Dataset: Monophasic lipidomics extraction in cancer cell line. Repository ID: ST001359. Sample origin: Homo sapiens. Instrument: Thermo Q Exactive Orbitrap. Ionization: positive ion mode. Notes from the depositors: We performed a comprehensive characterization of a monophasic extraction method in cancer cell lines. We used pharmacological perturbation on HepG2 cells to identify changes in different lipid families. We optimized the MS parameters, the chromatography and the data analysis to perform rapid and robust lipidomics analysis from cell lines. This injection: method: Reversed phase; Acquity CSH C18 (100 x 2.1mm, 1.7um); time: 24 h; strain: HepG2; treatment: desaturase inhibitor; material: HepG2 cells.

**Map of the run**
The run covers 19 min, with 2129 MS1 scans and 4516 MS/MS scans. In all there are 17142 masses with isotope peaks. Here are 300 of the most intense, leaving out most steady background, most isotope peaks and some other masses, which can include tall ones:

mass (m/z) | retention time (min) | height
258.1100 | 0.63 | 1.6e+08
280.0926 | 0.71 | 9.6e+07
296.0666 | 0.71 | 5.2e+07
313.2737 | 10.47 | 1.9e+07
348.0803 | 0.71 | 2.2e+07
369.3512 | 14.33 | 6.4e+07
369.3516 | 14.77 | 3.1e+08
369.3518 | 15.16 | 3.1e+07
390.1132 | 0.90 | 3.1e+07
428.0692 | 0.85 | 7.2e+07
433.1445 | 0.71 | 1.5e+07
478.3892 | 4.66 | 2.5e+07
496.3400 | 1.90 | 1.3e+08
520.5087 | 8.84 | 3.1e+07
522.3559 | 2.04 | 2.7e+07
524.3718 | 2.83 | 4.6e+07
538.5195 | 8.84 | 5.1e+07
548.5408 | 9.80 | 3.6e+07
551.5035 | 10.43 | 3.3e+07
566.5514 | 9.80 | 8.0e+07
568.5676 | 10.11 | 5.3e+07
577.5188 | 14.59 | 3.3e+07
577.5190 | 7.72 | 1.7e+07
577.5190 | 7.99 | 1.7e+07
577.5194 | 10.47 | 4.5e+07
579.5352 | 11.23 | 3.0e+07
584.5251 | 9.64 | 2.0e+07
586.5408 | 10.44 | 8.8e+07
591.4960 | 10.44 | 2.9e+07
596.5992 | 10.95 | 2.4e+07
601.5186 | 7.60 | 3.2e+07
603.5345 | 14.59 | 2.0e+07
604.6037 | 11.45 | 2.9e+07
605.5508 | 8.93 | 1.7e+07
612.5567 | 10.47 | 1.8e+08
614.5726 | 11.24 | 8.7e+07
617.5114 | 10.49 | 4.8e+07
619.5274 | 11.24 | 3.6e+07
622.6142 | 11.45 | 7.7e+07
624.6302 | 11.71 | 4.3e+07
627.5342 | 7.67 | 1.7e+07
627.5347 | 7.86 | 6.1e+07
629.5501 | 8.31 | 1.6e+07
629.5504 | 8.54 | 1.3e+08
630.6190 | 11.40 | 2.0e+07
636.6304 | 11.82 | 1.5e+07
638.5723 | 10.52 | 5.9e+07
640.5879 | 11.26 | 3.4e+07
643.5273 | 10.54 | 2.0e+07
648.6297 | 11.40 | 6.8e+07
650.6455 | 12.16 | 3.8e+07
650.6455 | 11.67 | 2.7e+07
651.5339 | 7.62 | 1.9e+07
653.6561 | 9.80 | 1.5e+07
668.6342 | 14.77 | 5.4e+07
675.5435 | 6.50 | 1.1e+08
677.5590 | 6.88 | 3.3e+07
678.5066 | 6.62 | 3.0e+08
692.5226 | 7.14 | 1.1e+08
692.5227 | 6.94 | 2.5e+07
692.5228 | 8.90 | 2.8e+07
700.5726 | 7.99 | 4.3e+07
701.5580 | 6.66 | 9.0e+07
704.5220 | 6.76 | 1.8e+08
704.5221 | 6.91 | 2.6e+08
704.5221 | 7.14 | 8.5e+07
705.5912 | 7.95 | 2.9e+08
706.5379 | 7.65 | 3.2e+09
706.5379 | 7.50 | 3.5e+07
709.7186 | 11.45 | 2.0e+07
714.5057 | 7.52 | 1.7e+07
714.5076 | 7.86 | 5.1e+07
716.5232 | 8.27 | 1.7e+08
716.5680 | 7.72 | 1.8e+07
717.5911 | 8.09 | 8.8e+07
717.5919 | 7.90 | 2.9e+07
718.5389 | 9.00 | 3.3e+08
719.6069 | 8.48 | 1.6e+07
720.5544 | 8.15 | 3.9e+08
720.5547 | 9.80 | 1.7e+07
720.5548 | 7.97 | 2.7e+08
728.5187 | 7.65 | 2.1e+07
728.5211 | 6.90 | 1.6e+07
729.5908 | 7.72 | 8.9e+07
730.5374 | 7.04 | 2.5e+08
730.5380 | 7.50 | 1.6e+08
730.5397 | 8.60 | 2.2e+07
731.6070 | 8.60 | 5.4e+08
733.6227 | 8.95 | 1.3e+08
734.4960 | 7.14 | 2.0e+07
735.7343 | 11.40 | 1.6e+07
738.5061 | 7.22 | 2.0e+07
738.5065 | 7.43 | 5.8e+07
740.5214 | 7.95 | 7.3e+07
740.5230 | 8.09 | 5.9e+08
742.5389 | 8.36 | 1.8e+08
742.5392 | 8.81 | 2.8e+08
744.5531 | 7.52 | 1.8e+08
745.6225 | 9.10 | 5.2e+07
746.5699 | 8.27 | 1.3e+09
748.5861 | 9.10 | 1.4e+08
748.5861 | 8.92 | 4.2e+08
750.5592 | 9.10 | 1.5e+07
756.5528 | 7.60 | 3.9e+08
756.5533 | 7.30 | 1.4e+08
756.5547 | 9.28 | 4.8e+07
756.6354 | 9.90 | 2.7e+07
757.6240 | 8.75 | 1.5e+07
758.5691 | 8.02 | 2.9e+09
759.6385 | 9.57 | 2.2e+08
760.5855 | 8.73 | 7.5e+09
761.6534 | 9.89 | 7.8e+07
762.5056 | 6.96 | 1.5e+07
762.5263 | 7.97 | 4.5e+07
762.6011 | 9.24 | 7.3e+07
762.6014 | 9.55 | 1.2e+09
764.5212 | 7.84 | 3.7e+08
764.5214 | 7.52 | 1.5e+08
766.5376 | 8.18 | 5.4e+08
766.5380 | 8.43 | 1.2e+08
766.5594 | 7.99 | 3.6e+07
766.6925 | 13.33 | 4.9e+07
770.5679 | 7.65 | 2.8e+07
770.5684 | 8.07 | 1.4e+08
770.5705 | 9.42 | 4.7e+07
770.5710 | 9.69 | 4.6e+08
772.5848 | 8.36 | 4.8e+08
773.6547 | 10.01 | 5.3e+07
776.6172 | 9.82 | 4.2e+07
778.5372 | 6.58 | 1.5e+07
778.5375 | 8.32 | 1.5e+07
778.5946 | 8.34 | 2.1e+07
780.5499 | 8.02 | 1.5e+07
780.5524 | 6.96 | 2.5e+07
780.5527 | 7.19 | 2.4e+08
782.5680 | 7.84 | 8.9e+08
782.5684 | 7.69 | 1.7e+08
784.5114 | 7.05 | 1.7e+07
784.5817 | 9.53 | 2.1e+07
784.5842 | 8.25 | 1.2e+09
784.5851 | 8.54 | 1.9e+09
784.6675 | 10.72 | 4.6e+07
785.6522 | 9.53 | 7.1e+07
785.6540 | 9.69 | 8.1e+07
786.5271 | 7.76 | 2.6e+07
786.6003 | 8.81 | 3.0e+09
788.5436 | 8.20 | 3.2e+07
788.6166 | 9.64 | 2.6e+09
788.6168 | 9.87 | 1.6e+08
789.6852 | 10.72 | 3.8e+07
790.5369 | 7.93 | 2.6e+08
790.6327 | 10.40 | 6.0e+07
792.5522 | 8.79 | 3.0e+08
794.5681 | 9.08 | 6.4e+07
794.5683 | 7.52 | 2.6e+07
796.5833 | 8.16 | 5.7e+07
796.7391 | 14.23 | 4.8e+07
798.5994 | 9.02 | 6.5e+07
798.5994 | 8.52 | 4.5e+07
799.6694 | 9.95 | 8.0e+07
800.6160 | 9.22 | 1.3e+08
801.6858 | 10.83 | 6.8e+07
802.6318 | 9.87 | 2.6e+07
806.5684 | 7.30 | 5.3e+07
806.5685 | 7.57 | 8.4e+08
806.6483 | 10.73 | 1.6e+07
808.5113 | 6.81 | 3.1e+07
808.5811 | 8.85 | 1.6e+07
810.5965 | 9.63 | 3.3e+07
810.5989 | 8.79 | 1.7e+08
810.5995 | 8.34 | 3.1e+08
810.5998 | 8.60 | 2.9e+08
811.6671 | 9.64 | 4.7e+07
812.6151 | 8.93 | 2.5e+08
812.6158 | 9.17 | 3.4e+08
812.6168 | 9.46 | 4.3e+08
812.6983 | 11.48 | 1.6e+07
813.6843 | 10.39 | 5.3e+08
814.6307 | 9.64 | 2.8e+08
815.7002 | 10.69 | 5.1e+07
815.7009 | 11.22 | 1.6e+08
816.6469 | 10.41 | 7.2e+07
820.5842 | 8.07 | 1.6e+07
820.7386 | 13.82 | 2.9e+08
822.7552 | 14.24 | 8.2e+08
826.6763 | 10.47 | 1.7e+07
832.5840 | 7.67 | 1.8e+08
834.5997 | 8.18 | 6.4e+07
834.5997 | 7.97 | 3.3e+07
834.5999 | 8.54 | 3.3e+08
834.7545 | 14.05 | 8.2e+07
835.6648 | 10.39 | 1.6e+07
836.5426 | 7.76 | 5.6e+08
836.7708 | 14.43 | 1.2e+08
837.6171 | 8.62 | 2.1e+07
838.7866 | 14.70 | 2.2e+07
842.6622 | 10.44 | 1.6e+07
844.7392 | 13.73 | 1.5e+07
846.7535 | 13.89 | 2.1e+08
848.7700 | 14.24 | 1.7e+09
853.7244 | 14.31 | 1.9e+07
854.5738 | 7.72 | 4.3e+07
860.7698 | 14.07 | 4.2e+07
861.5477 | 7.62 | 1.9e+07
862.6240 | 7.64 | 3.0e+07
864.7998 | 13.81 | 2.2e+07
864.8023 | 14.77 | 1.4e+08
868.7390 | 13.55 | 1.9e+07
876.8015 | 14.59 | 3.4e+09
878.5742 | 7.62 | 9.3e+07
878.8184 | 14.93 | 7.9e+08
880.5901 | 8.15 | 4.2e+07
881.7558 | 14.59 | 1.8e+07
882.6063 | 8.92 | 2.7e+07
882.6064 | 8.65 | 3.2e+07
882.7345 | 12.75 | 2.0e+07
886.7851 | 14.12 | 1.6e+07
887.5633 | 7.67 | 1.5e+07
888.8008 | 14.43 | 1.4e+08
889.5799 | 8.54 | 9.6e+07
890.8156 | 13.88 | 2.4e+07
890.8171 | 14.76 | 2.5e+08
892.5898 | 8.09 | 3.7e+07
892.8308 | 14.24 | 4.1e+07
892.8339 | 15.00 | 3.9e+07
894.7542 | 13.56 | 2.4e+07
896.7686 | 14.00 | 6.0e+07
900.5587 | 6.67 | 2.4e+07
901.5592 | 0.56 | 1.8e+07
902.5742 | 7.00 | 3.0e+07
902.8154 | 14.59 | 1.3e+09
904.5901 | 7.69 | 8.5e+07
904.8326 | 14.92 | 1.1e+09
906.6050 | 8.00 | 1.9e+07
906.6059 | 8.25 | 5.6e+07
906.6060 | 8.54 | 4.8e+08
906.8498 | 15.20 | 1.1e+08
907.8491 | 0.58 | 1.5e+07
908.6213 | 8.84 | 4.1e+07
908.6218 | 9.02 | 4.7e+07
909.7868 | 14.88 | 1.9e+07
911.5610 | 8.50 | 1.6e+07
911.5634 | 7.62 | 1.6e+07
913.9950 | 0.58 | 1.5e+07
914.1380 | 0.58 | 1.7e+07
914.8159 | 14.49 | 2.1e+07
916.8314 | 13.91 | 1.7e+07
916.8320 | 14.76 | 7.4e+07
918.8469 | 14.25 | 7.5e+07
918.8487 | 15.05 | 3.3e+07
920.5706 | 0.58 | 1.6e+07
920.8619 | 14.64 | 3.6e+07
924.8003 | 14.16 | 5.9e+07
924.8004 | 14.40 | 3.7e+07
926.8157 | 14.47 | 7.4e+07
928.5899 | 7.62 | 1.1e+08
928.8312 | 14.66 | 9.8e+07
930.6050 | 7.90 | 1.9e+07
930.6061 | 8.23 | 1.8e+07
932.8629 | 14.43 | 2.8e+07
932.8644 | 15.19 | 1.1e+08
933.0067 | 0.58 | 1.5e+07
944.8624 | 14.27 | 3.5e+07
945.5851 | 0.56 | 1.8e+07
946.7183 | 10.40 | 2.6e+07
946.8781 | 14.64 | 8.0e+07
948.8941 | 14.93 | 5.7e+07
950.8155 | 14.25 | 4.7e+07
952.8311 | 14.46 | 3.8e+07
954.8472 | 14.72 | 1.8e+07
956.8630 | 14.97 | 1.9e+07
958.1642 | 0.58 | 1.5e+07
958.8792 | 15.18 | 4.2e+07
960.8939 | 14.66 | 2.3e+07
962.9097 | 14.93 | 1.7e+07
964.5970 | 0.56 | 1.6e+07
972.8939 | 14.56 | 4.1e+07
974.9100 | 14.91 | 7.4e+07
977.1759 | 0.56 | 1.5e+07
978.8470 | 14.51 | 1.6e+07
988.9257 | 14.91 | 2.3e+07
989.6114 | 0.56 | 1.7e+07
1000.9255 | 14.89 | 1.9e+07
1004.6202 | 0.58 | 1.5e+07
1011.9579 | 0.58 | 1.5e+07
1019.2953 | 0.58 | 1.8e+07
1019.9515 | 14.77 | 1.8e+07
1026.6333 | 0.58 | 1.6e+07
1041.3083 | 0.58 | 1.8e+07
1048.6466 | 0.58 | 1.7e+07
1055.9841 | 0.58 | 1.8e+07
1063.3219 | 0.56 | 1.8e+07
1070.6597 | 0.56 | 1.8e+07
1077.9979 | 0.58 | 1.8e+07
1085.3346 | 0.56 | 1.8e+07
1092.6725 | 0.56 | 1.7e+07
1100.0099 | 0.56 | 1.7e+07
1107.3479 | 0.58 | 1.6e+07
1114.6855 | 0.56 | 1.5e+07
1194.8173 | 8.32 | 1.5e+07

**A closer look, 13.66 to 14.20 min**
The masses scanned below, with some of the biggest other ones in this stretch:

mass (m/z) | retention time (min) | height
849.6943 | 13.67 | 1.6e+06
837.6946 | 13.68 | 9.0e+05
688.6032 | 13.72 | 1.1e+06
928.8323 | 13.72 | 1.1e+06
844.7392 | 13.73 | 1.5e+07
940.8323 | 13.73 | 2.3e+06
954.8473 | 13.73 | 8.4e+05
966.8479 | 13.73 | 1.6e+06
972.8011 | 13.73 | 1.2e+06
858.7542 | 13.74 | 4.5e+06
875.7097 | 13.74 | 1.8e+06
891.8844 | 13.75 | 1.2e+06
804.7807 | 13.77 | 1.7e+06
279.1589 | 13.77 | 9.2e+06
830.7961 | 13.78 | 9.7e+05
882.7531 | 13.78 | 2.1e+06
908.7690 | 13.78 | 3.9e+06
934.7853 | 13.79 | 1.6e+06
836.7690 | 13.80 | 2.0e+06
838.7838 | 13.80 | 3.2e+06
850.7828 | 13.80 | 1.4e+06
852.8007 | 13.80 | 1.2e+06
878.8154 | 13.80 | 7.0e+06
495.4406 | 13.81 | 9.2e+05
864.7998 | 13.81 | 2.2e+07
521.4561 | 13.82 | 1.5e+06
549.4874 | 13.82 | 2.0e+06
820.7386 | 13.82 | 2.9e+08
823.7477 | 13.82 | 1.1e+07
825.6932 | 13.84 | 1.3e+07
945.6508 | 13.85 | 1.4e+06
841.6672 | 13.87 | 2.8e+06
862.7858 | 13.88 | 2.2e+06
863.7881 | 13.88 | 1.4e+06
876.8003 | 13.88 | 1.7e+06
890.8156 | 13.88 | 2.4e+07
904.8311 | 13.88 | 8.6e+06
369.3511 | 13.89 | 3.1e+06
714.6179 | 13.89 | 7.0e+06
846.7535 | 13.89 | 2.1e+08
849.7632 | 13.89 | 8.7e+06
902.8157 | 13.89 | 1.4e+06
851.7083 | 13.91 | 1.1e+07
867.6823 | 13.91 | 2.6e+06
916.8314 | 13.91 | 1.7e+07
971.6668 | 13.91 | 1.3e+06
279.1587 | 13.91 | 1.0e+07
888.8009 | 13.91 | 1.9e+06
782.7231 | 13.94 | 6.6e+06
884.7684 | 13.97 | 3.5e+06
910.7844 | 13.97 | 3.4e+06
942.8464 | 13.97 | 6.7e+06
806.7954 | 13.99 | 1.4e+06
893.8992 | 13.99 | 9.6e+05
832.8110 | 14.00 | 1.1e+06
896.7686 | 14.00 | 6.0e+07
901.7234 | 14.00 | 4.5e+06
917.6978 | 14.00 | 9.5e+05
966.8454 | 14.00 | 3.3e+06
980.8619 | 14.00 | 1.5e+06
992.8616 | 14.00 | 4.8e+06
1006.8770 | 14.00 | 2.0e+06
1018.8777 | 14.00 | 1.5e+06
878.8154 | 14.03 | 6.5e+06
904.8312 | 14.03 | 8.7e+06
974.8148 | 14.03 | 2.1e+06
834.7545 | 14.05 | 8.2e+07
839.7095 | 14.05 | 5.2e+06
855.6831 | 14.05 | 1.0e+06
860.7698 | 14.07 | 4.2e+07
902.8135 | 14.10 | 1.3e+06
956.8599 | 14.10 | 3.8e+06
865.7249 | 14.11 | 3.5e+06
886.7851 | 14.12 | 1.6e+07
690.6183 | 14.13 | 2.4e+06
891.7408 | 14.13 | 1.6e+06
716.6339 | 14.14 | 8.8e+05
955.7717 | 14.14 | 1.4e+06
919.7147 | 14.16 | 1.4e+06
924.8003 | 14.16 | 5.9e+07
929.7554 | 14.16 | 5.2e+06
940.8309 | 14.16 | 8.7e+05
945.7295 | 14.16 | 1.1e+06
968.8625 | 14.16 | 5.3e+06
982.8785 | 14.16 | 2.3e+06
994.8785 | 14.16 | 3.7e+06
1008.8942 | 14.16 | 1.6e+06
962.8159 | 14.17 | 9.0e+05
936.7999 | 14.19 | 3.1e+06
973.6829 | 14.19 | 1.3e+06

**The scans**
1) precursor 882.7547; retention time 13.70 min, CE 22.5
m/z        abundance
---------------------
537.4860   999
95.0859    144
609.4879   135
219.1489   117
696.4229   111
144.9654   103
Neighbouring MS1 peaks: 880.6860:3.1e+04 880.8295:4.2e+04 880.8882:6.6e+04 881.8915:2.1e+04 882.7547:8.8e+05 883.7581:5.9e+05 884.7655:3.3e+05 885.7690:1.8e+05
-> Best ion formula, uncertain: C56H100NO6+.
Peak assignments: 95.0859 C7H11+; 537.4860 C34H65O4+; 609.4879 C40H65O4+

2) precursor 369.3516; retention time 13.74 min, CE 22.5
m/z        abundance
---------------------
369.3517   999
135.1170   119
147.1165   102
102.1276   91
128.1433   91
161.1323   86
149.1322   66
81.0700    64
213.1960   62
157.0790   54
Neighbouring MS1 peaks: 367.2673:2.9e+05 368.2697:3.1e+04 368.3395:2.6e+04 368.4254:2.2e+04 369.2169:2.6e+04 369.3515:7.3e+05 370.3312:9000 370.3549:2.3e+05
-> Best ion formula, uncertain: C27H45+. Confidence 0.76.
Peak assignments: 81.0700 C6H9+; 135.1170 C10H15+; 147.1165 C11H15+; 149.1322 C11H17+; 161.1323 C12H17+; 369.3517 C27H45+ precursor
Candidates, with the chance of each: CC(C)=CCCC(C)C1CCC2C3CC=C4CCCCC4(C)C3CCC12C as [M+H]+, p=0.08; C=CC(C(C)C)C(C)C1CCC2C3CC=C4CCCCC4(C)C3CCC12C as [M+H]+, p=0.06; 5-beta-cholestan-3-beta,6-beta-diol, CC(C)CCCC(C)C1CCC2C3CC(O)C4CC(O)CCC4(C)C3CCC12C as [M+H-2H2O]+, p=0.04; not listed, p=0.82

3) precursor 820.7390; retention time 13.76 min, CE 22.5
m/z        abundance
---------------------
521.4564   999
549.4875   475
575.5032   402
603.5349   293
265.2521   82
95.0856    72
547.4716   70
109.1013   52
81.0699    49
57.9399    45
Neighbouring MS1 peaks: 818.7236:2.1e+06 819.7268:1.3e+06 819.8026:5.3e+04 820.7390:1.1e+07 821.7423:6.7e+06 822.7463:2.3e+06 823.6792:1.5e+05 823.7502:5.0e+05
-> Level 3: TG 48:2 | C51H94O6 | [M+NH4]+.
Peak assignments: 81.0699 C6H9+; 95.0856 C7H11+; 109.1013 C8H13+; 265.2521 C18H33O+; 521.4564 C33H61O4+; 547.4716 C35H63O4+; 549.4875 C35H65O4+; 575.5032 C37H67O4+; 603.5349 C39H71O4+

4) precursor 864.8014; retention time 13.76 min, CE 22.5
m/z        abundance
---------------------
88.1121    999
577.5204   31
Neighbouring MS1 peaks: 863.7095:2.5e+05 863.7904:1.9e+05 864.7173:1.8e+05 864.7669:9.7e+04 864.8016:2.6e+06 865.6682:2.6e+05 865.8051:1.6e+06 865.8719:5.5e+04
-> Best ion formula, uncertain: C54H106NO6+. Confidence 0.80.

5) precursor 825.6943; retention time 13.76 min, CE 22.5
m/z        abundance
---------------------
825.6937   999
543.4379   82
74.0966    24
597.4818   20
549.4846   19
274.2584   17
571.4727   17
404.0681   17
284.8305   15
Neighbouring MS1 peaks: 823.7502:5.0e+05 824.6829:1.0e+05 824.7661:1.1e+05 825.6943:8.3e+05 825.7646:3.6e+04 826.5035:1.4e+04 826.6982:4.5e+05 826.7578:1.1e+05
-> Elutes with scan 3, and together they fit one molecule, C51H94O6, as [M+NH4]+ there and [M+Na]+ here. So this ion is probably C51H94NaO6+.
Peak assignments: 597.4818 C37H66NaO4+; 825.6937 C51H94NaO6+ precursor

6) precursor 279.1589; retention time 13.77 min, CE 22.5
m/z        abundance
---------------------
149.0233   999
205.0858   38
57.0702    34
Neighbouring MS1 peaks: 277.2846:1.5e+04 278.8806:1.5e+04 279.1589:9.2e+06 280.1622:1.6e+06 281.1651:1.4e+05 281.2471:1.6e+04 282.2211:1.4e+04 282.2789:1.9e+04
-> Ion C16H23O4+, likely [M+H]+ of C16H22O4; structure open. Confidence 0.77.
Peak assignments: 149.0233 C8H5O3+
Candidates for C16H22O4 [M+H]+, with the chance of each: Dibutyl phthalate, CCCCOC(=O)c1ccccc1C(=O)OCCCC, p=0.44; Diisobutyl phthalate, CC(C)COC(=O)c1ccccc1C(=O)OCC(C)C, p=0.09; Butyl isobutyl phthalate, CCCCOC(=O)c1ccccc1C(=O)OCC(C)C, p=0.07; Octyl hydrogen phthalate, CCCCCCCCOC(=O)c1ccccc1C(=O)O, p=0.06; not listed, p=0.34

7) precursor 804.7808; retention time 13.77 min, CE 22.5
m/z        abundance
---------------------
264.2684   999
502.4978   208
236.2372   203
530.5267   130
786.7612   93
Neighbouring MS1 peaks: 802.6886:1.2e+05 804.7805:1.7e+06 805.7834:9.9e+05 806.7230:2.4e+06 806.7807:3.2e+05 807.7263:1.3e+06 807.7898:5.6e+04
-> Ion C52H102NO4+, likely [M+H]+ of C52H101NO4; structure open. Confidence 0.88.
Peak assignments: 236.2372 C16H30N+; 264.2684 C18H34N+; 502.4978 C34H64NO+; 530.5267 C36H68NO+
Candidates for C52H101NO4 [M+H]+, with the chance of each: CCCCCCCCCCCCCC=CC(O)C(COC(=O)CCCCCCCCCCCCCCC)NC(=O)CCCCCCCCCCCCCCCCC, p=0.11; CCCCCCCCCCCCCC=CC(O)C(COC(=O)CCCCCCCCCCCCCCCCC)NC(=O)CCCCCCCCCCCCCCC, p=0.09; not listed, p=0.80

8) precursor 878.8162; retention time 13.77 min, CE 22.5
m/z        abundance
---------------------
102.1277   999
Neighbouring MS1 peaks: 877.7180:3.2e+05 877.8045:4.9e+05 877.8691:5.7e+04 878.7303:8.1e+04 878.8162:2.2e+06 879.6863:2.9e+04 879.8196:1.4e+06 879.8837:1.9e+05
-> Best ion formula, uncertain: C55H108NO6+. Confidence 0.81. Likely class: Glycerolipids.

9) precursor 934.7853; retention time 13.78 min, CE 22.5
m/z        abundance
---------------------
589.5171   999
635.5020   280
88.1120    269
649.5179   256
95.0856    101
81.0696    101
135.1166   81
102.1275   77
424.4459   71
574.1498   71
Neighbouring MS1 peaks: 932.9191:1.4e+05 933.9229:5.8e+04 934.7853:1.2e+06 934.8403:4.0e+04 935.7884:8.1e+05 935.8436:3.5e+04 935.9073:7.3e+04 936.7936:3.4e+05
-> Composition C60H104NO6+; not identified further. Confidence 0.98. Likely class: Glycerolipids.
Peak assignments: 81.0696 C6H9+; 95.0856 C7H11+; 135.1166 C10H15+; 589.5171 C38H69O4+; 635.5020 C42H67O4+; 649.5179 C43H69O4+

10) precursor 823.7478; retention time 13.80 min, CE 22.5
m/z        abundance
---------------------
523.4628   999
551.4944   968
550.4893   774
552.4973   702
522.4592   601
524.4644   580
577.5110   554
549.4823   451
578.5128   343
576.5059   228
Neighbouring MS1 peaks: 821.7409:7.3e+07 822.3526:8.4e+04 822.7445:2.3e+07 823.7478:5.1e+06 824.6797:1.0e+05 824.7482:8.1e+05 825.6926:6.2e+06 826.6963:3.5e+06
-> Composition C50H99N2O6+; not identified further. This ion alone may not settle the call.

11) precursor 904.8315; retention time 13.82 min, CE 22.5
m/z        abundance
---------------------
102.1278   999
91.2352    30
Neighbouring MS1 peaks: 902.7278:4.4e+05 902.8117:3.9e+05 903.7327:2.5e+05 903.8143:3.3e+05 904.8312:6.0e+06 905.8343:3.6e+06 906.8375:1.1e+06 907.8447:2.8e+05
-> Best ion formula, uncertain: C57H110NO6+. A better scan would help confirm this. Confidence 0.82.

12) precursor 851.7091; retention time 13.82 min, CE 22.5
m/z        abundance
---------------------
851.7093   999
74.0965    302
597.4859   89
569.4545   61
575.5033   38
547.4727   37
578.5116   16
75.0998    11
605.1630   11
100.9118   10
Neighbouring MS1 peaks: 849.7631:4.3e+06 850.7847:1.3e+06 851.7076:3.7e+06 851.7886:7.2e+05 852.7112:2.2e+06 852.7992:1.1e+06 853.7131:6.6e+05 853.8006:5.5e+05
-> Composition C53H96NaO6+; not identified further. This ion alone may not settle the call.

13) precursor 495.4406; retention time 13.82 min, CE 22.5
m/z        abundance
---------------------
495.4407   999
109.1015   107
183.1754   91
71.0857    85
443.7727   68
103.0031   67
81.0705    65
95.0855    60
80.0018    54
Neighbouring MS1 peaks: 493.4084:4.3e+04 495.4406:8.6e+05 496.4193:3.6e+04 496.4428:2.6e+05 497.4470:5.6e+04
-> Best ion formula, uncertain: C31H59O4+.
Peak assignments: 71.0857 C5H11+; 81.0705 C6H9+; 95.0855 C7H11+; 103.0031 C3H3O4+; 109.1015 C8H13+; 495.4407 C31H59O4+ precursor

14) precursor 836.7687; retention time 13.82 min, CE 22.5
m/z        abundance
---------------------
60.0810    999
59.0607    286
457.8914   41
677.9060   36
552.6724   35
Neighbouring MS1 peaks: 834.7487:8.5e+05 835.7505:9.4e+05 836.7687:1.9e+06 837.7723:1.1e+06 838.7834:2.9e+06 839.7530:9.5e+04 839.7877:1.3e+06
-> Best ion formula, uncertain: C52H102NO6+. A better scan would help confirm this. Confidence 0.70.
Peak assignments: 60.0810 C3H10N+

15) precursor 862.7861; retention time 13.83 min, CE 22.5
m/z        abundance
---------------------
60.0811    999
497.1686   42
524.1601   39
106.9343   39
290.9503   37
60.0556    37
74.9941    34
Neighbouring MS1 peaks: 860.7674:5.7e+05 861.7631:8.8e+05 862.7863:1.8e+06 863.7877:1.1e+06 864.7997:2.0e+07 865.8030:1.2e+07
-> Best ion formula, uncertain: C54H104NO6+. Confidence 0.87.

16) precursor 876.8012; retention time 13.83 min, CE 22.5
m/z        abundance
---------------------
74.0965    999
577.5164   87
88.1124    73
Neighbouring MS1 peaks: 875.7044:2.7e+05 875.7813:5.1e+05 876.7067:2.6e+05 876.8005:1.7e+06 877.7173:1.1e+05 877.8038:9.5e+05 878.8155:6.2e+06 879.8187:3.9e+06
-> Composition C55H106NO6+; not identified further. Confidence 0.93. Likely class: Glycerolipids.
Peak assignments: 577.5164 C37H69O4+

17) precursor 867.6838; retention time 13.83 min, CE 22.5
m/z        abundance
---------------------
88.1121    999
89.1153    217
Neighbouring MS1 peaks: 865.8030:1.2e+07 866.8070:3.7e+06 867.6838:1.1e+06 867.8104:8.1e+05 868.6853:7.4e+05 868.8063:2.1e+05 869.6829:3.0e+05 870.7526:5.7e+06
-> Appears at about the same time as scan 12, and the two masses fit one molecule, C53H96O6, as [M+Na]+ there and [M+K]+ here. That would make the ion C53H96KO6+.

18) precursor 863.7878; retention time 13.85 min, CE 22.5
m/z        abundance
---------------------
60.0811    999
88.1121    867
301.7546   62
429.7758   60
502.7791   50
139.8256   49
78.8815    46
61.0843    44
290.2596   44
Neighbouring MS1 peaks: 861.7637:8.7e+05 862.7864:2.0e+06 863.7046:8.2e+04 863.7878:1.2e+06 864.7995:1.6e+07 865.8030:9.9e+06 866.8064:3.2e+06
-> Best ion formula, uncertain: C54H104NO6+. The selected precursor is its M+1 isotope peak. Confidence 0.85.

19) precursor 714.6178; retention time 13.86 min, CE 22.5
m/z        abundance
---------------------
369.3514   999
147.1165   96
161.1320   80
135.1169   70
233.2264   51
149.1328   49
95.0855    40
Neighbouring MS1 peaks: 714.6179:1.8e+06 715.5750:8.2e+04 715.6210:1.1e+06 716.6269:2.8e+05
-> Lipid: CE 22:6 (C49H76O2, [M+NH4]+). Double-bond position and branching are not determined.
Peak assignments: 135.1169 C10H15+; 147.1165 C11H15+; 149.1328 C11H17+; 161.1320 C12H17+; 233.2264 C17H29+; 369.3514 C27H45+

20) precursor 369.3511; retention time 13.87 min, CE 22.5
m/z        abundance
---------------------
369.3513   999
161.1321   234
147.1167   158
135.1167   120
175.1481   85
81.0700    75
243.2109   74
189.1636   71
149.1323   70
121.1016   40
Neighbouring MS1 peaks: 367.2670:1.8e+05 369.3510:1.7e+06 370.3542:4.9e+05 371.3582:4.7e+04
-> Composition C27H45+; not identified further. Confidence 1.00. Likely class: Steroids and steroid derivatives.
Peak assignments: 81.0700 C6H9+; 121.1016 C9H13+; 135.1167 C10H15+; 147.1167 C11H15+; 149.1323 C11H17+; 161.1321 C12H17+; 175.1481 C13H19+; 189.1636 C14H21+; 243.2109 C18H27+; 369.3513 C27H45+ precursor

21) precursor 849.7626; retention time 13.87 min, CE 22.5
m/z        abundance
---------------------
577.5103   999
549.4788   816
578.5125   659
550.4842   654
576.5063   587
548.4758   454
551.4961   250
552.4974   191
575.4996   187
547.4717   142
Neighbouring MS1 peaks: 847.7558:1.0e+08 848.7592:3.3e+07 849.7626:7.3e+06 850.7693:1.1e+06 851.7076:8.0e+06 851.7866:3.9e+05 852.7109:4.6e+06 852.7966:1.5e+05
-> Best ion formula, uncertain: C52H101N2O6+. This ion alone may not settle the call. Confidence 0.75.
Peak assignments: 547.4717 C35H63O4+; 550.4842 C34H64NO4+; 552.4974 C34H66NO4+; 575.4996 C32H67N2O6+; 578.5125 C36H68NO4+

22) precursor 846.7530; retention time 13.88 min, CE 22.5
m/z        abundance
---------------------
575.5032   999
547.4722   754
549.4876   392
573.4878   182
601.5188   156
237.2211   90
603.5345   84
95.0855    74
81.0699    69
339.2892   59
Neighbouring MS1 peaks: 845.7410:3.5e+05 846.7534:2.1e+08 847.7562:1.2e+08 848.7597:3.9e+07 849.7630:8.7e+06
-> Elutes with scan 12, and the two masses fit one molecule, C53H96O6, as [M+Na]+ there and [M+NH4]+ here. Level 3: TG 50:3 | C53H96O6 | [M+NH4]+.
Peak assignments: 81.0699 C6H9+; 95.0855 C7H11+; 237.2211 C16H29O+; 339.2892 C21H39O3+; 547.4722 C35H63O4+; 549.4876 C35H65O4+; 573.4878 C37H65O4+; 575.5032 C37H67O4+; 601.5188 C39H69O4+; 603.5345 C39H71O4+

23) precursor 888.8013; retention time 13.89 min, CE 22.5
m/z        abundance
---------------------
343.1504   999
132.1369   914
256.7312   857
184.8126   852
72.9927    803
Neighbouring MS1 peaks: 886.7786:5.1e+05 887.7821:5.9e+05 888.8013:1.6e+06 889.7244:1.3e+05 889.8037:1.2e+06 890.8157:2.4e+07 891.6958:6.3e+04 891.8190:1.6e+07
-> Best ion formula, uncertain: C56H106NO6+.

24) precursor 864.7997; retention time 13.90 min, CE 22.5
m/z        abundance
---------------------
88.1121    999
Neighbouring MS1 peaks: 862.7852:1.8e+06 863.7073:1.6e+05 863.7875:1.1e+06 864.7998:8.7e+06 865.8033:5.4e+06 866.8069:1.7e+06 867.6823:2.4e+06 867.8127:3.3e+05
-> Best ion formula, uncertain: C54H106NO6+. A better scan would help confirm this. Confidence 0.78.

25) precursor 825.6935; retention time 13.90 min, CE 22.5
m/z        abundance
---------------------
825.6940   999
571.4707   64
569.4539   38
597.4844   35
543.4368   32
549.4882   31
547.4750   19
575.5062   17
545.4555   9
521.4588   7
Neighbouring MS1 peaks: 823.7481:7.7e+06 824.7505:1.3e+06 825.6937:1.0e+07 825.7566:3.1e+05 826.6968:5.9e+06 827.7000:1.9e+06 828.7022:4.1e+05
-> Elutes with scan 3, and together they fit one molecule, C51H94O6, as [M+NH4]+ there and [M+Na]+ here. So this ion is probably C51H94NaO6+.
Peak assignments: 521.4588 C33H61O4+; 543.4368 C33H60NaO4+; 547.4750 C35H63O4+; 569.4539 C35H62NaO4+; 575.5062 C37H67O4+; 597.4844 C37H66NaO4+; 825.6940 C51H94NaO6+ precursor

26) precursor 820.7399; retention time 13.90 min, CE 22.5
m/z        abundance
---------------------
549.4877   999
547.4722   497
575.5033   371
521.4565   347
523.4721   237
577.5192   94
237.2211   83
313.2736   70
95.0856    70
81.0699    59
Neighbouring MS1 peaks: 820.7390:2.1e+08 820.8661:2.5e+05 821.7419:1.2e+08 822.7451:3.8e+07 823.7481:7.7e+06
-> Lipid: TG 48:2 (C51H94O6, [M+NH4]+). Only the total of carbons and double bonds is known.
Peak assignments: 81.0699 C6H9+; 95.0856 C7H11+; 237.2211 C16H29O+; 313.2736 C19H37O3+; 521.4565 C33H61O4+; 523.4721 C33H63O4+; 547.4722 C35H63O4+; 549.4877 C35H65O4+; 575.5033 C37H67O4+; 577.5192 C37H69O4+

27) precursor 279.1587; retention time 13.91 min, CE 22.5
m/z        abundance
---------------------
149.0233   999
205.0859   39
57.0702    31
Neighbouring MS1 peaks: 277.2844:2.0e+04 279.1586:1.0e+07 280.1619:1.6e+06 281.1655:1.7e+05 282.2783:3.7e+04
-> Ion C16H23O4+, likely [M+H]+ of C16H22O4; structure open. Confidence 0.72.
Peak assignments: 149.0233 C8H5O3+
Candidates for C16H22O4 [M+H]+, with the chance of each: Dibutyl phthalate, CCCCOC(=O)c1ccccc1C(=O)OCCCC, p=0.44; Diisobutyl phthalate, CC(C)COC(=O)c1ccccc1C(=O)OCC(C)C, p=0.09; Butyl isobutyl phthalate, CCCCOC(=O)c1ccccc1C(=O)OCC(C)C, p=0.06; Octyl hydrogen phthalate, CCCCCCCCOC(=O)c1ccccc1C(=O)O, p=0.05; not listed, p=0.36

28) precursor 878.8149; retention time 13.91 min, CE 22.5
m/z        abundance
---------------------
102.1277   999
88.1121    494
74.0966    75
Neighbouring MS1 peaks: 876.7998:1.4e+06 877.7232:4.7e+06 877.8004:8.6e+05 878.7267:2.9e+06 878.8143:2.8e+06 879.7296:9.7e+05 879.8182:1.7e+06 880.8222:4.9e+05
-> Best ion formula, uncertain: C55H108NO6+. Confidence 0.83. The spectrum may be mixed.

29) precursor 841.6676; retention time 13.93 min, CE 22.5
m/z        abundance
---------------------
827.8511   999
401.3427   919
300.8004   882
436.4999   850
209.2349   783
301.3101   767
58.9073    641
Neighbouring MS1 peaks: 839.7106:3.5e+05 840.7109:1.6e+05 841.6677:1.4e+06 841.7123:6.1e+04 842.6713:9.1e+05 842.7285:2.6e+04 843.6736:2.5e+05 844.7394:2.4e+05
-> Elutes with scan 3, and together they fit one molecule, C51H94O6, as [M+NH4]+ there and [M+K]+ here. That would make the ion C51H94KO6+.

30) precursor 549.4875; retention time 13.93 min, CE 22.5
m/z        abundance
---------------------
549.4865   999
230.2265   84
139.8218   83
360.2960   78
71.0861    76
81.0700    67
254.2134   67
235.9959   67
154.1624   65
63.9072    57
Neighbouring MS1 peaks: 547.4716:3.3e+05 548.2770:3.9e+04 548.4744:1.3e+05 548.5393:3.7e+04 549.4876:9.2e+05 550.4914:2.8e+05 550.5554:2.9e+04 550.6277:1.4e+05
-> Best ion formula, uncertain: C35H65O4+. A better scan would help confirm this.

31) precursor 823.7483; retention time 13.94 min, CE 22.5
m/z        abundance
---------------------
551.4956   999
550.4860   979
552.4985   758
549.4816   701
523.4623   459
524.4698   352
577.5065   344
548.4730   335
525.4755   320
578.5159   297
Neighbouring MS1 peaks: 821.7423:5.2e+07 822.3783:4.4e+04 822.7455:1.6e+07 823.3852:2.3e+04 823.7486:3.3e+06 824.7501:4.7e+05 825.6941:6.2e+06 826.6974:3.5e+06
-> Composition C50H99N2O6+; not identified further. This ion alone may not settle the call. Confidence 0.94.
Peak assignments: 524.4698 C32H62NO4+; 549.4816 C30H65N2O6+; 550.4860 C34H64NO4+; 552.4985 C34H66NO4+; 577.5065 C36H67NO4+•; 578.5159 C36H68NO4+

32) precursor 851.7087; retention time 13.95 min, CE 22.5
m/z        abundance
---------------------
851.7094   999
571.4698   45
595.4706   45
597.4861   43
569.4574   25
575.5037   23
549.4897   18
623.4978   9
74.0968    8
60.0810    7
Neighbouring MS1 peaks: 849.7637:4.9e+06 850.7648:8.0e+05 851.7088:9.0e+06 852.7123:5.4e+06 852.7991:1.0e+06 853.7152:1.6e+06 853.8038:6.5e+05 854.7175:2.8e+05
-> Comes out with scan 22, and the two masses fit one molecule, C53H96O6, as [M+NH4]+ there and [M+Na]+ here. The ion is then C53H96NaO6+.
Peak assignments: 549.4897 C35H65O4+; 569.4574 C37H61O4+; 595.4706 C37H64NaO4+; 623.4978 C39H68NaO4+; 851.7094 C53H96NaO6+ precursor

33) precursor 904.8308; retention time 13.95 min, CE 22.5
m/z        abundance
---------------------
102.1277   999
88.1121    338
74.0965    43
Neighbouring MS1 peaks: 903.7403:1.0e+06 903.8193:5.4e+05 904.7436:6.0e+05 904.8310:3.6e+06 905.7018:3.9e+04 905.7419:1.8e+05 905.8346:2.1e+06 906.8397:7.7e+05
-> Best ion formula, uncertain: C57H110NO6+. Confidence 0.86.

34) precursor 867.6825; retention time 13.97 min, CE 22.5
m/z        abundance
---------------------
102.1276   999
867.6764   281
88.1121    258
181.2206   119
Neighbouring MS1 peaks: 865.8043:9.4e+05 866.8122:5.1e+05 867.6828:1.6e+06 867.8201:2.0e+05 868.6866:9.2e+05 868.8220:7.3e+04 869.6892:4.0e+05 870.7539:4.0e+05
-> Comes out with scan 22, and the two masses fit one molecule, C53H96O6, as [M+NH4]+ there and [M+K]+ here. The ion is then C53H96KO6+.

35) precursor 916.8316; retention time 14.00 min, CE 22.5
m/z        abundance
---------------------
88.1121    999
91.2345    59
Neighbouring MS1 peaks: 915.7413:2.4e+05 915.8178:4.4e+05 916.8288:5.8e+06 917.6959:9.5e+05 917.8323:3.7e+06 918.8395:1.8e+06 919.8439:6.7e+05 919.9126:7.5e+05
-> Best ion formula, uncertain: C58H110NO6+. A better scan would help confirm this. Confidence 0.75.

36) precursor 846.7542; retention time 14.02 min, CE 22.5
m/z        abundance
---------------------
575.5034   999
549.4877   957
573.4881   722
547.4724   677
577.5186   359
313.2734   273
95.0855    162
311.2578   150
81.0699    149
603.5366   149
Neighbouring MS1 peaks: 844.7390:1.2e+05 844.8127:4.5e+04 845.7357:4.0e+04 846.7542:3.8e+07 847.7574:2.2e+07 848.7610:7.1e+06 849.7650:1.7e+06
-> This mass peaks at the same time as that of scan 12, and the two masses fit one molecule, C53H96O6, as [M+Na]+ there and [M+NH4]+ here. Level 3: TG 50:3 | C53H96O6 | [M+NH4]+.
Peak assignments: 81.0699 C6H9+; 95.0855 C7H11+; 311.2578 C19H35O3+; 313.2734 C19H37O3+; 547.4724 C35H63O4+; 549.4877 C35H65O4+; 573.4881 C37H65O4+; 575.5034 C37H67O4+; 577.5186 C37H69O4+; 603.5366 C39H71O4+

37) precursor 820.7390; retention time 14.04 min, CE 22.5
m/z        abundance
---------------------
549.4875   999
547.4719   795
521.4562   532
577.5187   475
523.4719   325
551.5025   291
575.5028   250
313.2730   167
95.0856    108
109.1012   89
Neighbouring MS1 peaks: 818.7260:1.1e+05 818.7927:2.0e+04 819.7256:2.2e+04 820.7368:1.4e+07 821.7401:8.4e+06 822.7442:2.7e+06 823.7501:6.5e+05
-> [M+NH4]+ of TG 48:2, C51H94O6 (rule-based lipid annotation). Sum composition; the individual chains are not resolved.
Peak assignments: 95.0856 C7H11+; 109.1012 C8H13+; 313.2730 C19H37O3+; 521.4562 C33H61O4+; 523.4719 C33H63O4+; 547.4719 C35H63O4+; 549.4875 C35H65O4+; 551.5025 C35H67O4+; 575.5028 C37H67O4+; 577.5187 C37H69O4+

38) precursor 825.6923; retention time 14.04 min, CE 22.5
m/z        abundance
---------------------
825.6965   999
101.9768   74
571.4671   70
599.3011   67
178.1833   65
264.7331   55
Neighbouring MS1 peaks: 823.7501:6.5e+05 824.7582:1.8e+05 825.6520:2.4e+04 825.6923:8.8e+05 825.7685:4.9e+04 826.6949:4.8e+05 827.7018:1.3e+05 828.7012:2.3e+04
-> This mass peaks at the same time as that of scan 3, and together they fit one molecule, C51H94O6, as [M+NH4]+ there and [M+Na]+ here. So this ion is probably C51H94NaO6+.

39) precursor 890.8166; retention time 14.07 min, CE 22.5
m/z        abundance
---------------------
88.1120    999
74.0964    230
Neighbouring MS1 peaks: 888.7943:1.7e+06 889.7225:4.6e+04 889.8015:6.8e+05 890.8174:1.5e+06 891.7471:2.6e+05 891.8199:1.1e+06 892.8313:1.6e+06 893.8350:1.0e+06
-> Composition C56H108NO6+; not identified further. Confidence 0.93.

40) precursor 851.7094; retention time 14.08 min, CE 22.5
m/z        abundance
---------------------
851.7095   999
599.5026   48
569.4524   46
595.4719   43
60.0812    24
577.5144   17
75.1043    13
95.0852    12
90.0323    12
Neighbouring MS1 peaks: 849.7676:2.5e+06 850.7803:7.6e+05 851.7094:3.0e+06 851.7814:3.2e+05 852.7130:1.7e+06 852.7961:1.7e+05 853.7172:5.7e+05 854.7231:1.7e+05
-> Elutes with scan 22, and together they fit one molecule, C53H96O6, as [M+NH4]+ there and [M+Na]+ here. So this ion is probably C53H96NaO6+.
Peak assignments: 95.0852 C7H11+; 569.4524 C35H62NaO4+; 577.5144 C35H70NaO4+; 595.4719 C37H64NaO4+; 851.7095 C53H96NaO6+ precursor

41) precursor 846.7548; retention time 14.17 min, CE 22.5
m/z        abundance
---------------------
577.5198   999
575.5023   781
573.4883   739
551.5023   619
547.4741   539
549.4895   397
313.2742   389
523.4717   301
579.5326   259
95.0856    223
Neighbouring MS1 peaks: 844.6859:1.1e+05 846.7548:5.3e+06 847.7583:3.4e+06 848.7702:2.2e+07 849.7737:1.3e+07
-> This mass peaks at the same time as that of scan 12, and the two masses fit one molecule, C53H96O6, as [M+Na]+ there and [M+NH4]+ here. [M+NH4]+ of TG 50:3, C53H96O6 (rule-based lipid annotation).
Peak assignments: 95.0856 C7H11+; 313.2742 C19H37O3+; 523.4717 C33H63O4+; 547.4741 C35H63O4+; 549.4895 C35H65O4+; 551.5023 C35H67O4+; 573.4883 C37H65O4+; 575.5023 C37H67O4+; 577.5198 C37H69O4+; 579.5326 C37H71O4+

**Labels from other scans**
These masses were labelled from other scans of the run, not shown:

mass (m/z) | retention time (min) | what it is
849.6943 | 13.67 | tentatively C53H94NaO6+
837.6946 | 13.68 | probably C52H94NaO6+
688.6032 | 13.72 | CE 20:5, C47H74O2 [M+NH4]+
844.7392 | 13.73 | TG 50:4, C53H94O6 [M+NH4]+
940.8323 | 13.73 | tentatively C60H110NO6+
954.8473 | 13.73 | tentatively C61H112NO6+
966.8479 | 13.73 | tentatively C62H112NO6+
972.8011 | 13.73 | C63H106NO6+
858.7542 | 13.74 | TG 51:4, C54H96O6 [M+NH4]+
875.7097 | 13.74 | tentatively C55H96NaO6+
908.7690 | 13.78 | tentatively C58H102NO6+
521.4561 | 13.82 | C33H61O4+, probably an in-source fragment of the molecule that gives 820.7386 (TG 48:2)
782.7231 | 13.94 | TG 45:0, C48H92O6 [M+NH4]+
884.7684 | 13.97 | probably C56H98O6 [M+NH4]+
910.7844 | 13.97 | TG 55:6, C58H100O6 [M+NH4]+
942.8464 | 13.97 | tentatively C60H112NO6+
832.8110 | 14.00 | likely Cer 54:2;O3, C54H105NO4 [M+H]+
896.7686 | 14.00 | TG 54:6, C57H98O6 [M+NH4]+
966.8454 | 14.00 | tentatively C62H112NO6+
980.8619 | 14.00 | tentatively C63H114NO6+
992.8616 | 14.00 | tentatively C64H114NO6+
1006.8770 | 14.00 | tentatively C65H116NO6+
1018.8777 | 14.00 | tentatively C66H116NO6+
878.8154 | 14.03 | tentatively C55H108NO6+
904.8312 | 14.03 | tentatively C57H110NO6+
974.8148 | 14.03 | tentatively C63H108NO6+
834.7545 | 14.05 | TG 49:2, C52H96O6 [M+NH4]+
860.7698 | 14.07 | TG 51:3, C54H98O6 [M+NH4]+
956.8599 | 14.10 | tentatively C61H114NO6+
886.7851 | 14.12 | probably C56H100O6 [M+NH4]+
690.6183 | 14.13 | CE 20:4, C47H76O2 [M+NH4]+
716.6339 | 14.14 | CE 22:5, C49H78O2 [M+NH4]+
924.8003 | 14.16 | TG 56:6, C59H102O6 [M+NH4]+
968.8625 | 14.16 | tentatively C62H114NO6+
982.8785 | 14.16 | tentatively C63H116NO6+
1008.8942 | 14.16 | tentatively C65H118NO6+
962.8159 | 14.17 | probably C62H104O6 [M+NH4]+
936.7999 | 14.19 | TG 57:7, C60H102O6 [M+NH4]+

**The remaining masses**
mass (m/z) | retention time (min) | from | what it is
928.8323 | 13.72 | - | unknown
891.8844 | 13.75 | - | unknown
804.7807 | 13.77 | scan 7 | probably C52H101NO4 [M+H]+
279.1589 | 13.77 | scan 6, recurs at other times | probably C16H22O4 [M+H]+ (perhaps background, or a peak's tail)
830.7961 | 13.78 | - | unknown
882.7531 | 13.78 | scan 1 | tentatively C56H100NO6+
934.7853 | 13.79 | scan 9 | C60H104NO6+
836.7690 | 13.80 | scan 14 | tentatively C52H102NO6+
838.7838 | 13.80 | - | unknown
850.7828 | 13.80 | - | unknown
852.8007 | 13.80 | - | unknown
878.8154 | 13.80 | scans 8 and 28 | tentatively C55H108NO6+
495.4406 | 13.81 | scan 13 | tentatively C31H59O4+
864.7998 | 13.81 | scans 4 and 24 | tentatively C54H106NO6+
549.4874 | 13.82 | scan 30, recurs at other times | tentatively C35H65O4+ (perhaps background, or a peak's tail)
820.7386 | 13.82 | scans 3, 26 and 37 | TG 48:2, C51H94O6 [M+NH4]+
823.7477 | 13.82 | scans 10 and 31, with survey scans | probably an isotope peak of 820.7386, and not the ion that its scan alone suggests
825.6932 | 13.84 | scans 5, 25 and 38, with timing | probably [M+Na]+ of the molecule that gives 820.7386 (TG 48:2)
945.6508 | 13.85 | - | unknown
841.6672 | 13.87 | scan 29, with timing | probably [M+K]+ of the molecule that gives 820.7386 (TG 48:2)
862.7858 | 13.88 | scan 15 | tentatively C54H104NO6+
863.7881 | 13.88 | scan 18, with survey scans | probably an isotope peak of 862.7858
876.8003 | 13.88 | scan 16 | C55H106NO6+
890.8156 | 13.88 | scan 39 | C56H108NO6+
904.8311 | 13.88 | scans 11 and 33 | tentatively C57H110NO6+
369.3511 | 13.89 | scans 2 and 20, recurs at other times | tentatively C27H45+ (perhaps background, or a peak's tail)
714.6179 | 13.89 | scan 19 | CE 22:6, C49H76O2 [M+NH4]+
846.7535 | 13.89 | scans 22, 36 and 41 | TG 50:3, C53H96O6 [M+NH4]+
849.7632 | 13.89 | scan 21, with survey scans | probably an isotope peak of 846.7535, and not the ion that its scan alone suggests
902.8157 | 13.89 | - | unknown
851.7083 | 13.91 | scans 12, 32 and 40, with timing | probably [M+Na]+ of the molecule that gives 846.7535 (TG 50:3)
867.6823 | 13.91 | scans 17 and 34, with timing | probably [M+K]+ of the molecule that gives 846.7535 (TG 50:3)
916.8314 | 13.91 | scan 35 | tentatively C58H110NO6+
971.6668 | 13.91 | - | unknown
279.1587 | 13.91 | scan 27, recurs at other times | probably C16H22O4 [M+H]+ (perhaps background, or a peak's tail)
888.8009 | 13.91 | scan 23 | tentatively C56H106NO6+
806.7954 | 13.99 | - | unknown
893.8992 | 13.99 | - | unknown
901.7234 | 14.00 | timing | probably [M+Na]+ of the molecule that gives 896.7686 (TG 54:6)
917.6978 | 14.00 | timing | probably [M+K]+ of the molecule that gives 896.7686 (TG 54:6)
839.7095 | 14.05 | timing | probably [M+Na]+ of the molecule that gives 834.7545 (TG 49:2)
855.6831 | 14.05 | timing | probably [M+K]+ of the molecule that gives 834.7545 (TG 49:2)
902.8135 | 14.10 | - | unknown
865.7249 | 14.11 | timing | probably [M+Na]+ of the molecule that gives 860.7698 (TG 51:3)
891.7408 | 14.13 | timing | probably [M+Na]+ of the molecule that gives 886.7851 (C56H100O6)
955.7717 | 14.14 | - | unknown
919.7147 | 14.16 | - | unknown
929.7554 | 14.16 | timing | probably [M+Na]+ of the molecule that gives 924.8003 (TG 56:6)
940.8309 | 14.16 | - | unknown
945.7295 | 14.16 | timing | probably [M+K]+ of the molecule that gives 924.8003 (TG 56:6)
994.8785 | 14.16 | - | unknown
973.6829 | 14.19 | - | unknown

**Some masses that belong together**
- At 13.82 min, 4 masses probably come from one molecule, TG 48:2 (C51H94O6): 820.7386 [M+NH4]+, 825.6932 [M+Na]+, 841.6672 [M+K]+ and 521.4561 fragment.
- At 13.89 min, 3 masses probably come from one molecule, TG 50:3 (C53H96O6): 846.7535 [M+NH4]+, 851.7083 [M+Na]+ and 867.6823 [M+K]+.
- At 14.00 min, 3 masses probably come from one molecule, TG 54:6 (C57H98O6): 896.7686 [M+NH4]+, 901.7234 [M+Na]+ and 917.6978 [M+K]+.
- At 14.05 min, 3 masses probably come from one molecule, TG 49:2 (C52H96O6): 834.7545 [M+NH4]+, 839.7095 [M+Na]+ and 855.6831 [M+K]+.
- At 14.07 min, 2 masses probably come from one molecule, TG 51:3 (C54H98O6): 860.7698 [M+NH4]+ and 865.7249 [M+Na]+.
- At 14.12 min, 2 masses probably come from one molecule, C56H100O6: 886.7851 [M+NH4]+ and 891.7408 [M+Na]+.
- At 14.16 min, 3 masses probably come from one molecule, TG 56:6 (C59H102O6): 924.8003 [M+NH4]+, 929.7554 [M+Na]+ and 945.7295 [M+K]+.